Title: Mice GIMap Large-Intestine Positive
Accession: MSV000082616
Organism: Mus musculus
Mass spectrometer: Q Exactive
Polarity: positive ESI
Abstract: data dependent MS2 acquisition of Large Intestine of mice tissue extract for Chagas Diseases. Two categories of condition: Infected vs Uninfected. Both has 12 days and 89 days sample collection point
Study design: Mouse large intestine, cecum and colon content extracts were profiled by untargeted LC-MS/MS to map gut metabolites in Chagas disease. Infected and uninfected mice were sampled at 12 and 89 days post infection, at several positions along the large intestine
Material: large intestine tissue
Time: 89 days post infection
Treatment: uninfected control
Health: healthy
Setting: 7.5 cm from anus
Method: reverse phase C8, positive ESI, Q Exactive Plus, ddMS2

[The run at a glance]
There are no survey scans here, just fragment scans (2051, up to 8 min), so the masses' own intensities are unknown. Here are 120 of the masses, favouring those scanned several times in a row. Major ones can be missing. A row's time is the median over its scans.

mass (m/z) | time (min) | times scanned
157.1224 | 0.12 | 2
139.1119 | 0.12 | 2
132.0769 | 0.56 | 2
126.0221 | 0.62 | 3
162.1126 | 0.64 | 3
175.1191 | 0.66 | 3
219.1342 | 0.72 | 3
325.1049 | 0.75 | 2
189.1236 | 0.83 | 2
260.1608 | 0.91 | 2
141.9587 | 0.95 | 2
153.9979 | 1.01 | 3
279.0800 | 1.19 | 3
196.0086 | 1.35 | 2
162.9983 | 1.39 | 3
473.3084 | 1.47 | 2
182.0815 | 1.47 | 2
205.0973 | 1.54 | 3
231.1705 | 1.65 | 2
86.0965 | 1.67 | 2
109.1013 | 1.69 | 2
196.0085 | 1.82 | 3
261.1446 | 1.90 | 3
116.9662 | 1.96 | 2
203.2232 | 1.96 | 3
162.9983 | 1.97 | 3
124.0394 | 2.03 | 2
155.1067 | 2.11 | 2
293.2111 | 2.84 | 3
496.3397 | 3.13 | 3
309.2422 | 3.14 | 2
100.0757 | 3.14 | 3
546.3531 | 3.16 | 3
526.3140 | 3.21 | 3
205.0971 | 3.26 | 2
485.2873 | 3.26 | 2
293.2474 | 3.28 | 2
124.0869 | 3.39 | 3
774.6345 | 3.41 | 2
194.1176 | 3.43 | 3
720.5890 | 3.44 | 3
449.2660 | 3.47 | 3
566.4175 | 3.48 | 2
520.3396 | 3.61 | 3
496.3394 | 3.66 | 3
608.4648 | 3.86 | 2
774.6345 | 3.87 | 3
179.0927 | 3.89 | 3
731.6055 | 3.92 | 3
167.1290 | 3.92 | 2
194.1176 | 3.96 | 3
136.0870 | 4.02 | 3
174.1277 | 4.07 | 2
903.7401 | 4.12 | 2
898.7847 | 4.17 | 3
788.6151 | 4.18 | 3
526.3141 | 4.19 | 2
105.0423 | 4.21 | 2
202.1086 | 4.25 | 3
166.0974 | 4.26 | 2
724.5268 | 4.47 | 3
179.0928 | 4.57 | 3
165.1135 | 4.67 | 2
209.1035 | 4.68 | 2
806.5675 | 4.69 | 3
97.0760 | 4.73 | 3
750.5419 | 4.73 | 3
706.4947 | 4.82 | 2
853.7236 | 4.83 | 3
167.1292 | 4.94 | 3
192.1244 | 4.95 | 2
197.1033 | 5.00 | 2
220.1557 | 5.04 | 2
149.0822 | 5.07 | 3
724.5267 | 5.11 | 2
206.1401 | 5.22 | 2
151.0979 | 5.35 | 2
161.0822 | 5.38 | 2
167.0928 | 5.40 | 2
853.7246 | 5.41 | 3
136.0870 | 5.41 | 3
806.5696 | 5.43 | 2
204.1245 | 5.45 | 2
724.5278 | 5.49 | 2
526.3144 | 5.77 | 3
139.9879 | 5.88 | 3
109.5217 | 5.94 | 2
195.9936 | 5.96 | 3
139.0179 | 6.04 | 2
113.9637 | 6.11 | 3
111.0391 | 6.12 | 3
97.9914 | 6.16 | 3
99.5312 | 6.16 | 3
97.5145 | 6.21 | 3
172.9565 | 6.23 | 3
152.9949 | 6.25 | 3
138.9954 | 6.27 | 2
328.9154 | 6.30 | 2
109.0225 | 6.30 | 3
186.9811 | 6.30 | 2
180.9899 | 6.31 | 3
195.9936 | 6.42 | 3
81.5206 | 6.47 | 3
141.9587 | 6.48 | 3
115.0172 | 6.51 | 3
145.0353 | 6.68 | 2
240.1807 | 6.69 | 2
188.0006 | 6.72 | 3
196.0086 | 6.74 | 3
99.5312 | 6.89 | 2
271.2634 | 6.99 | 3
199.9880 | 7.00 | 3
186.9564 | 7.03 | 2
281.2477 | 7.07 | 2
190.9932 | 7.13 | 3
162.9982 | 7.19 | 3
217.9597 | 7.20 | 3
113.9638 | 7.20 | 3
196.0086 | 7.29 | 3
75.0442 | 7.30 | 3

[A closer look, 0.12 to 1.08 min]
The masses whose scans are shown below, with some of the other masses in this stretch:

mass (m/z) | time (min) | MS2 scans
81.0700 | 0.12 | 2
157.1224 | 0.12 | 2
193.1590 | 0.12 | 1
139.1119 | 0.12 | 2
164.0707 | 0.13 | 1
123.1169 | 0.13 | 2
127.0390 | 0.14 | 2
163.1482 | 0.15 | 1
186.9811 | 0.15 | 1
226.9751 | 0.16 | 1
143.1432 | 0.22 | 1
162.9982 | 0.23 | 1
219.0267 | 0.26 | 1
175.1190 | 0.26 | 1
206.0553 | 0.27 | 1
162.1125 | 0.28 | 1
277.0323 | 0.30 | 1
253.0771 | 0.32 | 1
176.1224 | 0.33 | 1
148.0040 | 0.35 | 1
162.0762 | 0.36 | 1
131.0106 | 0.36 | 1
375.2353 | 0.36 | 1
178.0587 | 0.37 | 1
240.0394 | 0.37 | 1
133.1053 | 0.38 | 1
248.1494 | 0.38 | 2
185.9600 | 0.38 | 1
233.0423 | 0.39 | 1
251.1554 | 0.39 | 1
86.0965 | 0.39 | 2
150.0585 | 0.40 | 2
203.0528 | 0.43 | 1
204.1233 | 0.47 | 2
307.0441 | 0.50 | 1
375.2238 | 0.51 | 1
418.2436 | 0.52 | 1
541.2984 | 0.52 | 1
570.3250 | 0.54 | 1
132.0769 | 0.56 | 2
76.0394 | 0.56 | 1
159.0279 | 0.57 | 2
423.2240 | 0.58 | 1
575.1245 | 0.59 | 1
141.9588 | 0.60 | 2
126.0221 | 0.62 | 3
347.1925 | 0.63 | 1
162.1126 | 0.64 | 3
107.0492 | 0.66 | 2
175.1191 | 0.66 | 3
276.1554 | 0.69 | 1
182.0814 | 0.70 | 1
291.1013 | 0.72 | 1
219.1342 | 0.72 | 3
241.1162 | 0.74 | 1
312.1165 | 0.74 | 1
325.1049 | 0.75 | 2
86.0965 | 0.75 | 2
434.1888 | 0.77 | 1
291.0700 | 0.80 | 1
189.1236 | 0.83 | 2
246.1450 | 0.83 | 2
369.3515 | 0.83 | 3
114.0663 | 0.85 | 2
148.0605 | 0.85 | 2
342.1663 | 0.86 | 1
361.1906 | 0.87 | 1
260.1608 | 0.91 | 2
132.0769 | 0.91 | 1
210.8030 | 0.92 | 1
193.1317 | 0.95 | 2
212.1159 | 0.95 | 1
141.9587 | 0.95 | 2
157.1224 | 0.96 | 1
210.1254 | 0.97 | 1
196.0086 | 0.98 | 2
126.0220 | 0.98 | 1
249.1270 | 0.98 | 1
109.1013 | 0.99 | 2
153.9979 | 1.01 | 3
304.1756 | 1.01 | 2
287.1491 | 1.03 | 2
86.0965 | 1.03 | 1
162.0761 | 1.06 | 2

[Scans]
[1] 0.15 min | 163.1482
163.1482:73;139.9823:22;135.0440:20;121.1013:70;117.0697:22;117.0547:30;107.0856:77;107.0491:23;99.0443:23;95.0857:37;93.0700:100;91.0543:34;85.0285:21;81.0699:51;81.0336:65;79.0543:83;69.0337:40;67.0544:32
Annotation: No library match. Formula: undetermined. Neutral losses: C3H6 to 121.1013, C4H8 to 107.0856, C5H8 to 95.0857. Fragments with one fitting formula: 121.1013 C9H13+, 107.0856 C8H11+, 95.0857 C7H11+, 93.0700 C7H9+, 91.0543 C7H7+, 81.0699 C6H9+, 79.0543 C6H7+, 67.0544 C5H7+. Commonly read as 91.0543 (benzyl or tropylium), though other structures fit.

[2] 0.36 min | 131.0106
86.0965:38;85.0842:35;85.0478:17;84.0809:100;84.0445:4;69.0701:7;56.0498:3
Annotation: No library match. Formula: undetermined.

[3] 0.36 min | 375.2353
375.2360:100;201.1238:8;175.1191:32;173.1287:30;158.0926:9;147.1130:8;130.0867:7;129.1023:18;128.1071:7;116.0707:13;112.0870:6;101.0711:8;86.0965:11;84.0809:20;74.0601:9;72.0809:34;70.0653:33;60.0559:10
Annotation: [M+H]+ of C15H30N6O5; a weak lead is threonylvalylarginine, CC(C)C(NC(=O)C(N)C(C)O)C(=O)NC(CCCN=C(N)N)C(=O)O or something close to it. Confidence 0.51.
Candidates for C15H30N6O5 [M+H]+, with the chance of each:
threonylvalylarginine, CC(C)C(NC(=O)C(N)C(C)O)C(=O)NC(CCCN=C(N)N)C(=O)O, p=0.39
not listed, p=0.61
Peaks:
m/z 70.0653 C4H8N+
m/z 72.0809 C4H10N+
m/z 74.0601 C3H8NO+
m/z 84.0809 C5H10N+
m/z 86.0965 C5H12N+
m/z 101.0711 C4H9N2O+
m/z 112.0870 C5H10N3+
m/z 116.0707 C5H10NO2+
m/z 128.1071 C7H14NO+
m/z 129.1023 C6H13N2O+
m/z 130.0867 C6H12NO2+
m/z 147.1130 C6H15N2O2+
m/z 158.0926 C6H12N3O2+
m/z 173.1287 C8H17N2O2+
m/z 175.1191 C6H15N4O2+
m/z 201.1238 C9H17N2O3+
m/z 375.2360 C15H31N6O5+ precursor

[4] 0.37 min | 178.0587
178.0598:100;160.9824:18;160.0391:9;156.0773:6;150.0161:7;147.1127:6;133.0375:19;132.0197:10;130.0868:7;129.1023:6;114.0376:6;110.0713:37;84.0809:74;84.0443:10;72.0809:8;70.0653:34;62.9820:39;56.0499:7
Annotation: Composition C6H9N3NaO2+; not identified further.

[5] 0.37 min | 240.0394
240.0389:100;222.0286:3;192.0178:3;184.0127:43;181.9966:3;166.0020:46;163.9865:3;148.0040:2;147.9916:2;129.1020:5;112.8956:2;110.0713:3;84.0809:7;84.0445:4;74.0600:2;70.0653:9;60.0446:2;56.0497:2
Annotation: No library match. Formula: undetermined. Fragments with one fitting formula: 84.0445 C4H6NO+.

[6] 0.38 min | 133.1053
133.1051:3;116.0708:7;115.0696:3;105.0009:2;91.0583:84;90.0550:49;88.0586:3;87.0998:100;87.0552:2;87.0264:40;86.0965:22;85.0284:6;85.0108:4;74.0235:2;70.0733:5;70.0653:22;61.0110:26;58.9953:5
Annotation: Composition C6H14NO2+; not identified further. The selected precursor is its M+1 isotope peak.

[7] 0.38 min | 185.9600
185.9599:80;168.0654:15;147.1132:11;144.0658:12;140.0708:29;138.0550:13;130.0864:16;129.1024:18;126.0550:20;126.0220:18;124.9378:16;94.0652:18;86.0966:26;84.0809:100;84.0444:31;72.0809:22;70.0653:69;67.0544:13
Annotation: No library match. Formula: undetermined.

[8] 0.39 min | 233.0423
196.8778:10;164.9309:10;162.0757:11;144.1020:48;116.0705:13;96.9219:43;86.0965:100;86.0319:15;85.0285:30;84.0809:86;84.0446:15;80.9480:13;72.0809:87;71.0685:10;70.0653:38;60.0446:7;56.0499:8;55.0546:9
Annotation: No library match. Formula: undetermined. Fragments with one fitting formula: 116.0705 C5H10NO2+, 85.0285 C4H5O2+, 84.0809 C5H10N+, 84.0446 C4H6NO+, 72.0809 C4H10N+, 70.0653 C4H8N+, 60.0446 C2H6NO+, 56.0499 C3H6N+, 55.0546 C4H7+. Commonly read as 84.0809 (lysine or pipecolate immonium), 70.0653 (proline immonium), though other structures fit.

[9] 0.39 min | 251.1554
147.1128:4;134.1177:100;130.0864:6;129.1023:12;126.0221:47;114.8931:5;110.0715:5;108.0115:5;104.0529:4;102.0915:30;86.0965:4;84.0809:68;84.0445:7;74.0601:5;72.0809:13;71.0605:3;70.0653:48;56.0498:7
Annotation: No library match. Formula: undetermined. Fragments with one fitting formula: 134.1177 C6H16NO2+, 130.0864 C6H12NO2+, 129.1023 C6H13N2O+, 102.0915 C5H12NO+, 84.0809 C5H10N+, 72.0809 C4H10N+, 70.0653 C4H8N+, 56.0498 C3H6N+. Commonly read as 84.0809 (lysine or pipecolate immonium), 70.0653 (proline immonium), though other structures fit.

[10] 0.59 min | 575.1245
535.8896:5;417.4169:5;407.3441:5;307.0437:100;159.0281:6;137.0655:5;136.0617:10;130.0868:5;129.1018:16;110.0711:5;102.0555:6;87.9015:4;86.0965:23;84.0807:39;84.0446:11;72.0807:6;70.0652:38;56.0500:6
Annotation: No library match. Formula: undetermined. Fragments with one fitting formula: 136.0617 C5H6N5+, 102.0555 C4H8NO2+, 86.0965 C5H12N+, 84.0807 C5H10N+, 84.0446 C4H6NO+, 72.0807 C4H10N+, 70.0652 C4H8N+, 56.0500 C3H6N+. Commonly read as 86.0965 (leucine or isoleucine immonium), 84.0807 (lysine or pipecolate immonium), 70.0652 (proline immonium), though other structures fit.

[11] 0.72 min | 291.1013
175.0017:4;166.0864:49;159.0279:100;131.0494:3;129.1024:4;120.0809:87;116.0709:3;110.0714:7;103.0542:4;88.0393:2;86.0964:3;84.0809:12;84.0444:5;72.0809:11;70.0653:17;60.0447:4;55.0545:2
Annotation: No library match. Formula: undetermined. Fragments with one fitting formula: 120.0809 C8H10N+, 110.0714 C5H8N3+, 84.0809 C5H10N+, 72.0809 C4H10N+, 70.0653 C4H8N+. Commonly read as 120.0809 (phenylalanine immonium), 70.0653 (proline immonium), though other structures fit.

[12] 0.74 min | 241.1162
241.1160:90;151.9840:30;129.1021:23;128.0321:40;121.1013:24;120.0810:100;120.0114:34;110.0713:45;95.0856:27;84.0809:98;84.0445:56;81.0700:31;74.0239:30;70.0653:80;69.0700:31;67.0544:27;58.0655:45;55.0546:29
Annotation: Ion C9H18N2NaO4+, likely [M+Na]+ of C9H18N2O4; structure open. Confidence 0.88.
Peaks:
m/z 55.0546 C4H7+
m/z 58.0655 C3H8N+
m/z 67.0544 C5H7+
m/z 69.0700 C5H9+
m/z 70.0653 C4H8N+
m/z 74.0239 C2H4NO2+
m/z 81.0700 C6H9+
m/z 84.0445 C4H6NO+
m/z 84.0809 C5H10N+
m/z 95.0856 C7H11+
m/z 120.0810 C8H10N+
m/z 121.1013 C9H13+
m/z 128.0321 C3H7NNaO3+
m/z 129.1021 C6H13N2O+
m/z 241.1160 C9H18N2NaO4+ precursor

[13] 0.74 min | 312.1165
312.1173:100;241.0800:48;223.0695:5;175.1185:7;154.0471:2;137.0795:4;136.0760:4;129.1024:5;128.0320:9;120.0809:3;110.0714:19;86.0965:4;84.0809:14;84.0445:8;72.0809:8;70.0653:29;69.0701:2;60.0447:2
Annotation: Ion C11H19N3NaO6+, likely [M+Na]+ of C11H19N3O6; structure open. Confidence 0.88.
Peaks:
m/z 70.0653 C4H8N+
m/z 72.0809 C4H10N+
m/z 84.0445 C4H6NO+
m/z 84.0809 C5H10N+
m/z 86.0965 C5H12N+
m/z 110.0714 C5H8N3+
m/z 120.0809 C8H10N+
m/z 128.0320 C3H7NNaO3+
m/z 129.1024 C6H13N2O+
m/z 136.0760 C8H10NO+
m/z 154.0471 C5H9NNaO3+
m/z 223.0695 C8H12N2NaO4+
m/z 241.0800 C8H14N2NaO5+
m/z 312.1173 C11H19N3NaO6+ precursor

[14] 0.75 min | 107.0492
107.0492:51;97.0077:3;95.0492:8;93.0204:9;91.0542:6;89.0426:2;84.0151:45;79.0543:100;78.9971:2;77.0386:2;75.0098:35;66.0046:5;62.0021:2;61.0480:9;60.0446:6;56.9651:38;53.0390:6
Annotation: Composition C7H7O+; not identified further.

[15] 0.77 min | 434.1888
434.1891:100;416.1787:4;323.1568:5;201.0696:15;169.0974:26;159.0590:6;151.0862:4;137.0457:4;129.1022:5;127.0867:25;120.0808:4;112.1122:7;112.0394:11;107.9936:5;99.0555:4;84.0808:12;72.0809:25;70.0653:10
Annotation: Ion C17H32N5O4S2+, likely [M+H]+ of C17H31N5O4S2; structure open. Confidence 0.84.
Peaks:
m/z 70.0653 C4H8N+
m/z 72.0809 C4H10N+
m/z 84.0808 C5H10N+
m/z 99.0555 C4H7N2O+
m/z 107.9936 C2H6NS2+
m/z 112.0394 C5H6NO2+
m/z 112.1122 C7H14N+
m/z 120.0808 C8H10N+
m/z 127.0867 C6H11N2O+
m/z 129.1022 C6H13N2O+
m/z 151.0862 C8H11N2O+
m/z 159.0590 C6H11N2OS+
m/z 169.0974 C8H13N2O2+
m/z 323.1568 C12H27N4O2S2+
m/z 416.1787 C17H30N5O3S2+
m/z 434.1891 C17H32N5O4S2+ precursor

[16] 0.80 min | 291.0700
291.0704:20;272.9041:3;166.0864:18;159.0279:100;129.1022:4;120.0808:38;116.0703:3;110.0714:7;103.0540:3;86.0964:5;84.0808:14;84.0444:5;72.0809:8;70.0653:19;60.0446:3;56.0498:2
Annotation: Likely Inosine, O=c1nc[nH]c2c1ncn2C1OC(CO)C(O)C1O (C10H12N4O5, [M+Na]+). Confidence 0.82.
Candidates for C10H12N4O5 [M+Na]+, with the chance of each:
Inosine, O=c1nc[nH]c2c1ncn2C1OC(CO)C(O)C1O, p=0.82
not listed, p=0.18
Peaks:
m/z 70.0653 C4H8N+
m/z 72.0809 C4H10N+
m/z 84.0444 C4H6NO+
m/z 84.0808 C5H10N+
m/z 110.0714 C5H8N3+
m/z 120.0808 C8H10N+
m/z 159.0279 C5H4N4NaO+
m/z 166.0864 C9H12NO2+
m/z 291.0704 C10H12N4NaO5+ precursor

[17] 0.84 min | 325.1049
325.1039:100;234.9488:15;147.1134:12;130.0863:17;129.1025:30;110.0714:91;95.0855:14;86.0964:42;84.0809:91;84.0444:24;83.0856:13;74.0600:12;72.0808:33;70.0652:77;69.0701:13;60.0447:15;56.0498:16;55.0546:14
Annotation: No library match. Formula candidates: C15H13N6O3+, score 0.11. Fragments with one fitting formula: 130.0863 C6H12NO2+, 129.1025 C6H13N2O+, 110.0714 C5H8N3+, 95.0855 C7H11+, 86.0964 C5H12N+, 84.0809 C5H10N+, 84.0444 C4H6NO+, 83.0856 C6H11+, 74.0600 C3H8NO+, 72.0808 C4H10N+, 70.0652 C4H8N+, 69.0701 C5H9+, 60.0447 C2H6NO+, 56.0498 C3H6N+, 55.0546 C4H7+. Commonly read as 110.0714 (histidine immonium), 86.0964 (leucine or isoleucine immonium), 84.0809 (lysine or pipecolate immonium), though other structures fit.

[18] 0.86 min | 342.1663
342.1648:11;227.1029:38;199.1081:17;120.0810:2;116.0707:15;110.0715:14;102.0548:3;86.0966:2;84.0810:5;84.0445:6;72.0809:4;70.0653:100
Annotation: Likely Pro-Glu-Pro, O=C(O)CCC(NC(=O)C1CCCN1)C(=O)N1CCCC1C(=O)O or a close isomer (C15H23N3O6, [M+H]+). Confidence 0.73.
Peaks:
m/z 70.0653 C4H8N+
m/z 84.0445 C4H6NO+
m/z 84.0810 C5H10N+
m/z 110.0715 C5H8N3+
m/z 116.0707 C5H10NO2+
m/z 199.1081 C9H15N2O3+
m/z 227.1029 C10H15N2O4+
m/z 342.1648 C15H24N3O6+ precursor

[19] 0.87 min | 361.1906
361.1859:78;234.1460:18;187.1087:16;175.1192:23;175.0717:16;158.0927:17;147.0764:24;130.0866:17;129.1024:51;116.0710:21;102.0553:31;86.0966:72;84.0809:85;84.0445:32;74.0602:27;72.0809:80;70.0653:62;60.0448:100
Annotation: Tentative composition C14H26N5O6+. The selected precursor is its M+1 isotope peak. Confidence 0.51.

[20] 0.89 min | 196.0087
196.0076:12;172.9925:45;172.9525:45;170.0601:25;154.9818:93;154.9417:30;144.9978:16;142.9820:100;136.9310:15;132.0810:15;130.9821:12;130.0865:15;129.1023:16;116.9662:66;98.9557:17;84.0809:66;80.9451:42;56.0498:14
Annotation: Likely inorganic or metal-containing ion. A better scan would help confirm this. Confidence 0.78.

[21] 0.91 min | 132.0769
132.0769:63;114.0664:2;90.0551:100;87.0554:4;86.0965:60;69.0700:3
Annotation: Likely Creatine, CN(CC(=O)O)C(=N)N (C4H9N3O2, [M+H]+). Confidence 0.88. Likely class: Carboxylic acids and derivatives.
Candidates for C4H9N3O2 [M+H]+, with the chance of each:
Creatine, CN(CC(=O)O)C(=N)N, p=0.88
not listed, p=0.12
Peaks:
m/z 87.0554 C3H7N2O+
m/z 90.0551 C3H8NO2+
m/z 132.0769 C4H10N3O2+ precursor

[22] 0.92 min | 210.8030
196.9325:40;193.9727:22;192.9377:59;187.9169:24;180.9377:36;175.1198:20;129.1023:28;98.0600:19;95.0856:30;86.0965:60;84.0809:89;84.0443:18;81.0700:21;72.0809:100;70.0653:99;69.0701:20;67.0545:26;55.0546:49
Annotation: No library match. Formula: undetermined.

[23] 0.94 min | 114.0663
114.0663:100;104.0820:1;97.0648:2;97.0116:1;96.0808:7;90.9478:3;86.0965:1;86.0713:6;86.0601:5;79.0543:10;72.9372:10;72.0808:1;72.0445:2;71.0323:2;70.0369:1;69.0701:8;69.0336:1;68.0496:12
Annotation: Composition C4H8N3O+; not identified further.

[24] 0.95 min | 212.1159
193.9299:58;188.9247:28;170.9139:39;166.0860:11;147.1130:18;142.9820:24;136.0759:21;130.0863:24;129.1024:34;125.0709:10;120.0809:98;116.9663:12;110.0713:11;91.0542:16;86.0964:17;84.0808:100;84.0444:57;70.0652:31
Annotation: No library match. Formula: undetermined. Fragments with one fitting formula: 147.1130 C6H15N2O2+, 136.0759 C8H10NO+, 129.1024 C6H13N2O+, 125.0709 C6H9N2O+, 120.0809 C8H10N+, 110.0713 C5H8N3+, 91.0542 C7H7+, 86.0964 C5H12N+, 84.0808 C5H10N+, 70.0652 C4H8N+. Commonly read as 136.0759 (tyrosine immonium), 120.0809 (phenylalanine immonium), 91.0542 (benzyl or tropylium), though other structures fit.

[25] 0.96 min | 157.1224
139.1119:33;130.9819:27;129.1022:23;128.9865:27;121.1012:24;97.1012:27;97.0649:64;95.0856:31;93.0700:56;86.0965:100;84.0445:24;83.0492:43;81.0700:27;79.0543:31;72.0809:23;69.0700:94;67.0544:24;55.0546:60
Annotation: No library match. Formula: undetermined. Neutral losses: H2O to 139.1119, 2 H2O to 121.1012, C2H4O2 to 97.1012. Fragments with one fitting formula: 139.1119 C9H15O+, 129.1022 C6H13N2O+, 97.1012 C7H13+, 97.0649 C6H9O+, 95.0856 C7H11+, 86.0965 C5H12N+, 84.0445 C4H6NO+, 83.0492 C5H7O+, 81.0700 C6H9+, 69.0700 C5H9+, 67.0544 C5H7+, 55.0546 C4H7+. Commonly read as 86.0965 (leucine or isoleucine immonium), 84.0445 (glutamate or glutamine fragment), though other structures fit.

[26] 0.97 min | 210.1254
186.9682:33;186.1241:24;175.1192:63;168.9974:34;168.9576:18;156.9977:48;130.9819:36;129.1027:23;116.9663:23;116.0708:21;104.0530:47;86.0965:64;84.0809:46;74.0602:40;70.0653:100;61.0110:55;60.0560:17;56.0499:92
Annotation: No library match. Formula candidates: C8H21NO3P+, score 0.19. Fragments with one fitting formula: 129.1027 C6H13N2O+, 116.0708 C5H10NO2+, 86.0965 C5H12N+, 84.0809 C5H10N+, 74.0602 C3H8NO+, 70.0653 C4H8N+, 56.0499 C3H6N+. Commonly read as 86.0965 (leucine or isoleucine immonium), 84.0809 (lysine or pipecolate immonium), 70.0653 (proline immonium), though other structures fit.

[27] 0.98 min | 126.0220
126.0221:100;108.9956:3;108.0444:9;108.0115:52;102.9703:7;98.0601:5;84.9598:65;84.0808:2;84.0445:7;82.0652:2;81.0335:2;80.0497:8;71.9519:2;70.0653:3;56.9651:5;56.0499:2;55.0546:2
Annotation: [M+H]+ of C2H7NO3S: Taurine, NCCS(=O)(=O)O.

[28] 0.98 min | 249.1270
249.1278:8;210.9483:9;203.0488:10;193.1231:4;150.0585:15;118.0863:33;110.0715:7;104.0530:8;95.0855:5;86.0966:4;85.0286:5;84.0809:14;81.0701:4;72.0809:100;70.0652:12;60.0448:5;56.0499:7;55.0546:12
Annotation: Likely CSCCC(NC(=O)C(N)C(C)C)C(=O)O or a close isomer (C10H20N2O3S, [M+H]+). Confidence 0.77.
Peaks:
m/z 55.0546 C4H7+
m/z 56.0499 C3H6N+
m/z 60.0448 C2H6NO+
m/z 70.0652 C4H8N+
m/z 72.0809 C4H10N+
m/z 81.0701 C6H9+
m/z 84.0809 C5H10N+
m/z 85.0286 C4H5O2+
m/z 86.0966 C5H12N+
m/z 95.0855 C7H11+
m/z 104.0530 C4H10NS+
m/z 118.0863 C5H12NO2+
m/z 150.0585 C5H12NO2S+
m/z 249.1278 C10H21N2O3S+ precursor

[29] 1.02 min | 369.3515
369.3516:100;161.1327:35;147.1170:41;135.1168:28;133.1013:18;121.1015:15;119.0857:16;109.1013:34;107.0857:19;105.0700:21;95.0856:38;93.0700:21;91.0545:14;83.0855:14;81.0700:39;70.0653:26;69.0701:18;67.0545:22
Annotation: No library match. Formula: undetermined. Fragments with one fitting formula: 161.1327 C12H17+, 147.1170 C11H15+, 135.1168 C10H15+, 133.1013 C10H13+, 121.1015 C9H13+, 119.0857 C9H11+, 109.1013 C8H13+, 107.0857 C8H11+, 105.0700 C8H9+, 95.0856 C7H11+, 93.0700 C7H9+, 91.0545 C7H7+, 83.0855 C6H11+, 81.0700 C6H9+, 70.0653 C4H8N+, 69.0701 C5H9+, 67.0545 C5H7+. Commonly read as 91.0545 (benzyl or tropylium), 70.0653 (proline immonium), though other structures fit.

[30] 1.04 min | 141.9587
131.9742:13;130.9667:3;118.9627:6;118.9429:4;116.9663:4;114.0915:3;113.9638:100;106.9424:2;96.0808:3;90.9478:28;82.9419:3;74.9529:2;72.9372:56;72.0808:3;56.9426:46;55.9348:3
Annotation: Likely inorganic or metal-containing ion. Confidence 0.80.

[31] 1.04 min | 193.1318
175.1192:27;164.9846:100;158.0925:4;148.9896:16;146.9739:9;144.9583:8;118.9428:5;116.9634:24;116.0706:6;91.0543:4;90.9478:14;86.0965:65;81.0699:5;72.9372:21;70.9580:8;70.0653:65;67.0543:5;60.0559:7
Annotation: Tentative composition C9H18N2NaO+. This ion alone may not settle the call. Much of the strong signal is not assigned to this ion.

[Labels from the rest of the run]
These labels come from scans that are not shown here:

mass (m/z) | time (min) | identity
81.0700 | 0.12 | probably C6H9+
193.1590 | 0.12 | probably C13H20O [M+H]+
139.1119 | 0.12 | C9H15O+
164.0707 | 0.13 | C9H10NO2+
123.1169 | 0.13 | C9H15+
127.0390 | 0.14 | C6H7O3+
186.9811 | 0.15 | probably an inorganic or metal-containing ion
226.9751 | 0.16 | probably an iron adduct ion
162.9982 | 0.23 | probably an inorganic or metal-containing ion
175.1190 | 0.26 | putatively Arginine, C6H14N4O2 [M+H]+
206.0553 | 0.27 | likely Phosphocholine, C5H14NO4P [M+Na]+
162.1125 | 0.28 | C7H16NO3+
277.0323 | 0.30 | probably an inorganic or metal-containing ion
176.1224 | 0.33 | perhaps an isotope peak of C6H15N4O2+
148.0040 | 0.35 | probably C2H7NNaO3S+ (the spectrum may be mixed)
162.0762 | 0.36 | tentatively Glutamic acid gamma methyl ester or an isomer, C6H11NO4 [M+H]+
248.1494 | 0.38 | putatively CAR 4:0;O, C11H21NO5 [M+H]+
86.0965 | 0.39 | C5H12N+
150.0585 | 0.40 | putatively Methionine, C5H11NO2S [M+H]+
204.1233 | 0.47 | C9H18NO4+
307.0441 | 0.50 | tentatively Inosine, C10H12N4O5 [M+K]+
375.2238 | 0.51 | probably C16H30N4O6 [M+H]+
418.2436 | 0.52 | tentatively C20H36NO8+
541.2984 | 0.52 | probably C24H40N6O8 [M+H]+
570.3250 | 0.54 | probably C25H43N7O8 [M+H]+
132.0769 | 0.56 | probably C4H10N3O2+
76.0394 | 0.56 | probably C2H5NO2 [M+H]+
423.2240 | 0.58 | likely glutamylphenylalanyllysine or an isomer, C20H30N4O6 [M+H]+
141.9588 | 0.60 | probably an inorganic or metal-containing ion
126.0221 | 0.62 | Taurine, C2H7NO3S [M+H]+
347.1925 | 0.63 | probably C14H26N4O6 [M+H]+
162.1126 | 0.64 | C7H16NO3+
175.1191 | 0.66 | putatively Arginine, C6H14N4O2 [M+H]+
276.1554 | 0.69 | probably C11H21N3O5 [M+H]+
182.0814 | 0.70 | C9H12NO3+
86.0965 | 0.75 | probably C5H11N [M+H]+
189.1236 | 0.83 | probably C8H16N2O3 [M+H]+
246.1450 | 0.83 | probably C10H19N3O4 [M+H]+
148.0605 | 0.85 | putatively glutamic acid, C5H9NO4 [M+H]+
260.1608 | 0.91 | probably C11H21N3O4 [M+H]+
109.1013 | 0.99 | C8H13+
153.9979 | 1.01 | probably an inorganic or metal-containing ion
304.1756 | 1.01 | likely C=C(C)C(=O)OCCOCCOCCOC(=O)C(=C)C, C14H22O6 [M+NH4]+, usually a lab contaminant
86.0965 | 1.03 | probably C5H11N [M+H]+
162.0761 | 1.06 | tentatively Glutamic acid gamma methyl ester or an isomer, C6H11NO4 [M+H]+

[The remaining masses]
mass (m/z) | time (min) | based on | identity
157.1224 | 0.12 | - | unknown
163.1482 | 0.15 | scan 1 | unknown
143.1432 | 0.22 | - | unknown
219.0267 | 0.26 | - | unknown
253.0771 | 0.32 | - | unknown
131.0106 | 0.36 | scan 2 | unknown
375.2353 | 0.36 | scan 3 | tentatively threonylvalylarginine or an isomer, C15H30N6O5 [M+H]+
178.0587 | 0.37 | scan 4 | probably C6H9N3NaO2+
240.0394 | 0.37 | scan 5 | unknown
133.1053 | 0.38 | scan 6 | perhaps an isotope peak of C6H14NO2+
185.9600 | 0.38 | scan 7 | unknown
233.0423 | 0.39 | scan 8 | unknown
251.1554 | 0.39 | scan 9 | unknown
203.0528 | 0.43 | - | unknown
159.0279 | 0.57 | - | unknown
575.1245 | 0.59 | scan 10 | unknown
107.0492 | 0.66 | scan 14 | probably C7H7O+
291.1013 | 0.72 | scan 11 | unknown
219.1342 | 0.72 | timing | probably [M+H]+ of the molecule that gives 241.1162 (C9H18N2O4)
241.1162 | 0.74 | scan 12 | probably C9H18N2O4 [M+Na]+
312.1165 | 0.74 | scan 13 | probably C11H19N3O6 [M+Na]+
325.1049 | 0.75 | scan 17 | unknown
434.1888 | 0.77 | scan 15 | probably C17H31N5O4S2 [M+H]+
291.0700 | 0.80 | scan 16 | likely Inosine, C10H12N4O5 [M+Na]+
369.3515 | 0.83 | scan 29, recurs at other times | unknown (perhaps background, or a peak's tail)
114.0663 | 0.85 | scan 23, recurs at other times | probably C4H8N3O+ (perhaps background, or a peak's tail)
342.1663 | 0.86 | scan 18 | likely Pro-Glu-Pro or an isomer, C15H23N3O6 [M+H]+
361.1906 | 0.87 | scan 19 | perhaps an isotope peak of C14H26N5O6+
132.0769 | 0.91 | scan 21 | likely Creatine, C4H9N3O2 [M+H]+
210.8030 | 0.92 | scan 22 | unknown
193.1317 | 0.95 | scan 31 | tentatively C9H18N2NaO+ (the spectrum may be mixed)
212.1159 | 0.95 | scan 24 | unknown
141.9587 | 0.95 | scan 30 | probably an inorganic or metal-containing ion
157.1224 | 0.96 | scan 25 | unknown
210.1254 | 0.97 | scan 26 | unknown
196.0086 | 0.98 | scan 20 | probably an inorganic or metal-containing ion
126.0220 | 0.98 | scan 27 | likely Taurine, C2H7NO3S [M+H]+
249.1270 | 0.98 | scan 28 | likely CSCCC(NC(=O)C(N)C(C)C)C(=O)O or an isomer, C10H20N2O3S [M+H]+
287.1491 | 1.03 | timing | probably [M+H]+ of the molecule that gives 304.1756 (likely C=C(C)C(=O)OCCOCCOCCOC(=O)C(=C)C), usually a lab contaminant

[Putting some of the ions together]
- At 0.74 min, 2 masses probably come from one molecule, C9H18N2O4: 241.1162 [M+Na]+ and 219.1342 [M+H]+.
- At 1.01 min, 2 masses probably come from one molecule, likely C=C(C)C(=O)OCCOCCOCCOC(=O)C(=C)C (C14H22O6), usually a lab contaminant: 304.1756 [M+NH4]+ and 287.1491 [M+H]+.